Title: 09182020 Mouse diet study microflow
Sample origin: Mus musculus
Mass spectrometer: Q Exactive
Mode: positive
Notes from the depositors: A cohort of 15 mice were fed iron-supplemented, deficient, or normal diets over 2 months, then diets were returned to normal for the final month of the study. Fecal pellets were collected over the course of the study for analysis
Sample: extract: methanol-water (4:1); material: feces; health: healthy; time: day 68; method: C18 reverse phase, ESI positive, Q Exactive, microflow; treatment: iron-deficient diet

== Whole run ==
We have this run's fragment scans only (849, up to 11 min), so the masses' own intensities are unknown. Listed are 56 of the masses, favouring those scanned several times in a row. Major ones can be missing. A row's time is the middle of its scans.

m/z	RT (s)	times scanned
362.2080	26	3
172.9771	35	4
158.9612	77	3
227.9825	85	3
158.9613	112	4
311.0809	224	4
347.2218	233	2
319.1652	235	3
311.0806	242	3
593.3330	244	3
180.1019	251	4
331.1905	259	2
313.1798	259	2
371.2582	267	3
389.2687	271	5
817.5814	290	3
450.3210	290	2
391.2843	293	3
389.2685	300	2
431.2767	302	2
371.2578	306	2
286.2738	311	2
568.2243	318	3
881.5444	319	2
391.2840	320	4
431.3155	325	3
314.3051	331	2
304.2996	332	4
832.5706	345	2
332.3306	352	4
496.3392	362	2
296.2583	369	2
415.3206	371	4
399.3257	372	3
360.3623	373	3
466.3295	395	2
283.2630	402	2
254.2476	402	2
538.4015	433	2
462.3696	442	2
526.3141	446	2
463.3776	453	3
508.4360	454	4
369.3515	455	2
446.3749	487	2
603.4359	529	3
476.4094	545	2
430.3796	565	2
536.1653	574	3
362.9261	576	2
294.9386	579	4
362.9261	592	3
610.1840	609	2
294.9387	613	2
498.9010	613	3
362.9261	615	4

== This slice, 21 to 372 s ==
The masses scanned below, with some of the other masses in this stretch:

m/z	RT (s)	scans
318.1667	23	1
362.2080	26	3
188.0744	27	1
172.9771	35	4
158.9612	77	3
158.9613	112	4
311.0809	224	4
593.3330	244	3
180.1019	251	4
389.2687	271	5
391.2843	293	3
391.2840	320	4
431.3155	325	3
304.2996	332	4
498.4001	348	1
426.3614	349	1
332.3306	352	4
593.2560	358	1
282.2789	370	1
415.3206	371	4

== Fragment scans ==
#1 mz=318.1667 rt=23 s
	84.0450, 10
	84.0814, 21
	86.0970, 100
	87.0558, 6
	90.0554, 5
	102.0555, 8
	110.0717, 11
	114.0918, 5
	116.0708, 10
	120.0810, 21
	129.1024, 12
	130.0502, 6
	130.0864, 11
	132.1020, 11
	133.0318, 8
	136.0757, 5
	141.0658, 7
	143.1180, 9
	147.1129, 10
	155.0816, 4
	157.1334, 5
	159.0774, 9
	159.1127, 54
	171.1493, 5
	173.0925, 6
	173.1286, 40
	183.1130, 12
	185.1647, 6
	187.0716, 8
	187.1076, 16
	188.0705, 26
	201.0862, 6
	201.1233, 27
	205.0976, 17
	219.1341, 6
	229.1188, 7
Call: Ion formula probably C13H24N3O6+. This scan alone may not settle the call.
Annotated peaks: m/z 84.0450 C4H6NO+ | m/z 84.0814 C5H10N+ | m/z 86.0970 C5H12N+ | m/z 87.0558 C3H7N2O+ | m/z 90.0554 C3H8NO2+ | m/z 102.0555 C4H8NO2+ | m/z 110.0717 C5H8N3+ | m/z 114.0918 C6H12NO+ | m/z 116.0708 C5H10NO2+ | m/z 120.0810 C8H10N+ | m/z 129.1024 C6H13N2O+ | m/z 130.0502 C5H8NO3+ | m/z 130.0864 C6H12NO2+ | m/z 132.1020 C6H14NO2+ | m/z 136.0757 C8H10NO+ | m/z 141.0658 C6H9N2O2+ | m/z 143.1180 C7H15N2O+ | m/z 147.1129 C6H15N2O2+ | m/z 155.0816 C7H11N2O2+ | m/z 157.1334 C8H17N2O+ | m/z 159.0774 C6H11N2O3+ | m/z 159.1127 C7H15N2O2+ | m/z 171.1493 C9H19N2O+ | m/z 173.0925 C7H13N2O3+ | m/z 173.1286 C8H17N2O2+ | m/z 183.1130 C9H15N2O2+ | m/z 185.1647 C10H21N2O+ | m/z 187.0716 C7H11N2O4+ | m/z 187.1076 C8H15N2O3+ | m/z 188.0705 C11H10NO2+ | m/z 201.1233 C9H17N2O3+ | m/z 205.0976 C11H13N2O2+ | m/z 219.1341 C9H19N2O4+ loss of C4H5NO2 | m/z 229.1188 C10H17N2O4+ loss of C3H7NO2

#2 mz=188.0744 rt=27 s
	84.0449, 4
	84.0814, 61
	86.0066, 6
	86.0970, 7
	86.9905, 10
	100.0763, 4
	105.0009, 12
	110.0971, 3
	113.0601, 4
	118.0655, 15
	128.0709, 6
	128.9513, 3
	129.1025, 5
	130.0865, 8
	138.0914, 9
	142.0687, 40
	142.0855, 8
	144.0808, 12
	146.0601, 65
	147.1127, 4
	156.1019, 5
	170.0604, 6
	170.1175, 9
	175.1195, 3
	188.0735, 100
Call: The ion is C8H14NO2S+. Likely class: Carboxylic acids and derivatives.
Ranked candidates for C8H13NO2S [M+H]+: CC(C)CC1=NC(C(=O)O)CS1 17% | CCCCC1=NC(C(=O)O)CS1 (in silico) 16% | 2-butan-2-yl-4,5-dihydro-1,3-thiazole-4-carboxylic acid, CCC(C)C1=NC(C(=O)O)CS1 10% | 2-tert-butyl-4,5-dihydro-1,3-thiazole-4-carboxylic acid, CC(C)(C)C1=NC(C(=O)O)CS1 4% | other 53%
Annotated peaks: m/z 84.0449 C4H6NO+ | m/z 84.0814 C5H10N+ | m/z 86.0066 C3H4NS+ | m/z 86.0970 C5H12N+ | m/z 86.9905 C3H3OS+ | m/z 100.0763 C5H10NO+ loss of C3H4OS | m/z 105.0009 C3H5O2S+ loss of C5H9N | m/z 110.0971 C7H12N+ loss of CH2O2S | m/z 113.0601 C6H9O2+ loss of C2H5NS | m/z 118.0655 C8H8N+ | m/z 128.0709 C6H10NO2+ loss of C2H4S | m/z 130.0865 C6H12NO2+ loss of C2H2S | m/z 138.0914 C8H12NO+ loss of H2OS | m/z 142.0687 C7H12NS+ loss of CH2O2 | m/z 156.1019 C8H14NO2+ loss of S | m/z 188.0735 C8H14NO2S+ precursor

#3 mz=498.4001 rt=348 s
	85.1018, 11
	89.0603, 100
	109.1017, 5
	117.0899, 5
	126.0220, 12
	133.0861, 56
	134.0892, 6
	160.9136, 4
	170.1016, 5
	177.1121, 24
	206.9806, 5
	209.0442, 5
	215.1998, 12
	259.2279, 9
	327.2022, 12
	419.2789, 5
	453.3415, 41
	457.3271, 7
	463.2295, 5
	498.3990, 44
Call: Ion formula probably C25H56NO8+.
Annotated peaks: m/z 85.1018 C6H13+ | m/z 89.0603 C4H9O2+ | m/z 109.1017 C8H13+ | m/z 133.0861 C6H13O3+ | m/z 177.1121 C8H17O4+ | m/z 259.2279 C15H31O3+ | m/z 327.2022 C14H31O8+ | m/z 498.3990 C25H56NO8+ precursor

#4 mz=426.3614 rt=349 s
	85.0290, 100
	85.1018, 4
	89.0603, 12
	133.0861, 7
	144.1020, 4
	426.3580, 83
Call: Low-mass fragments fit 133.0861 C6H13O3+, 89.0603 C4H9O2+, 85.0290 C4H5O2+.

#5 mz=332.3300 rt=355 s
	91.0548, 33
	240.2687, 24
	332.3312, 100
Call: Benzyl-dimethyl-tetradecylammonium, CCCCCCCCCCCCCC[N+](C)(C)Cc1ccccc1 or a close isomer (C23H42N, [M]+).
Annotated peaks: m/z 91.0548 C7H7+ | m/z 240.2687 C16H34N+ loss of C7H8 | m/z 332.3312 C23H42N+ precursor

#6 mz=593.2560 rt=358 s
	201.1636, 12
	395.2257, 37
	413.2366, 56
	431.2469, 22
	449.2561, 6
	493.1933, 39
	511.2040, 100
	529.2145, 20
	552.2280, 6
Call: Tentative formulas, best first: C36H38N2O4P+, score 0.08.

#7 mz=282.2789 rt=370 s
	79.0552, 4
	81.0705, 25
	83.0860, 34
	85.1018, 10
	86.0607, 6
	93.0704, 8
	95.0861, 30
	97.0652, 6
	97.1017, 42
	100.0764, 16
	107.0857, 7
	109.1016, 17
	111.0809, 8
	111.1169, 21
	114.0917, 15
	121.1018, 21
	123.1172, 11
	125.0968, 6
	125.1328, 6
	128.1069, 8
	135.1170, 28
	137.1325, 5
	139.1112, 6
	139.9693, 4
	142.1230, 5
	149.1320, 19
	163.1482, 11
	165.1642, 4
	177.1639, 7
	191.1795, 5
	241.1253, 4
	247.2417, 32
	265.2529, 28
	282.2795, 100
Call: Tentatively the lipid FA 18:1 amide (C18H35NO, [M+H]+).
Annotated peaks: m/z 79.0552 C6H7+ | m/z 81.0705 C6H9+ | m/z 83.0860 C6H11+ | m/z 85.1018 C6H13+ | m/z 86.0607 C4H8NO+ | m/z 93.0704 C7H9+ | m/z 95.0861 C7H11+ | m/z 97.0652 C6H9O+ | m/z 97.1017 C7H13+ | m/z 100.0764 C5H10NO+ | m/z 107.0857 C8H11+ | m/z 109.1016 C8H13+ | m/z 111.0809 C7H11O+ | m/z 111.1169 C8H15+ | m/z 114.0917 C6H12NO+ | m/z 121.1018 C9H13+ | m/z 123.1172 C9H15+ | m/z 125.0968 C8H13O+ | m/z 125.1328 C9H17+ | m/z 128.1069 C7H14NO+ | m/z 135.1170 C10H15+ | m/z 137.1325 C10H17+ | m/z 139.1112 C9H15O+ | m/z 142.1230 C8H16NO+ | m/z 149.1320 C11H17+ | m/z 165.1642 C12H21+ | m/z 247.2417 C18H31+ loss of H2O + NH3 | m/z 265.2529 C18H33O+ loss of NH3 | m/z 282.2795 C18H36NO+ precursor

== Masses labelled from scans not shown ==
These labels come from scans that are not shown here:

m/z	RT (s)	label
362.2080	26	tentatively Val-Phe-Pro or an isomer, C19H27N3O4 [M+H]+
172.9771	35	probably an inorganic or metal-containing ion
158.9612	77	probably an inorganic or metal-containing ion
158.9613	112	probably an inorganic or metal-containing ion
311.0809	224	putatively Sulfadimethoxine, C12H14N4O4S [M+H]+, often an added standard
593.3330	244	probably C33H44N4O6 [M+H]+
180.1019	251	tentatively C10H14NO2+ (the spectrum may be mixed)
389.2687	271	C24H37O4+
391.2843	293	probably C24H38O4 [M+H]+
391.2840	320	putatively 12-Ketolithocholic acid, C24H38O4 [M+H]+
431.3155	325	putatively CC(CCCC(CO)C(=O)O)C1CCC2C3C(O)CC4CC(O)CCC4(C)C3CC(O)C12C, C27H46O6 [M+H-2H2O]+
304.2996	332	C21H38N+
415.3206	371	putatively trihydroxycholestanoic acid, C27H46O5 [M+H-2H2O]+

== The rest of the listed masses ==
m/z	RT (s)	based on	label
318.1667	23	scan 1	tentatively C13H24N3O6+
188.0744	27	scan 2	C8H14NO2S+
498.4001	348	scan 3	tentatively C25H56NO8+
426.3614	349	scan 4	unlabelled
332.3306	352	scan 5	Benzyl-dimethyl-tetradecylammonium or an isomer, C23H42N [M]+, usually a lab contaminant
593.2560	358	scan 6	unlabelled
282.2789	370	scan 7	tentatively FA 18:1 amide, C18H35NO [M+H]+, usually a lab contaminant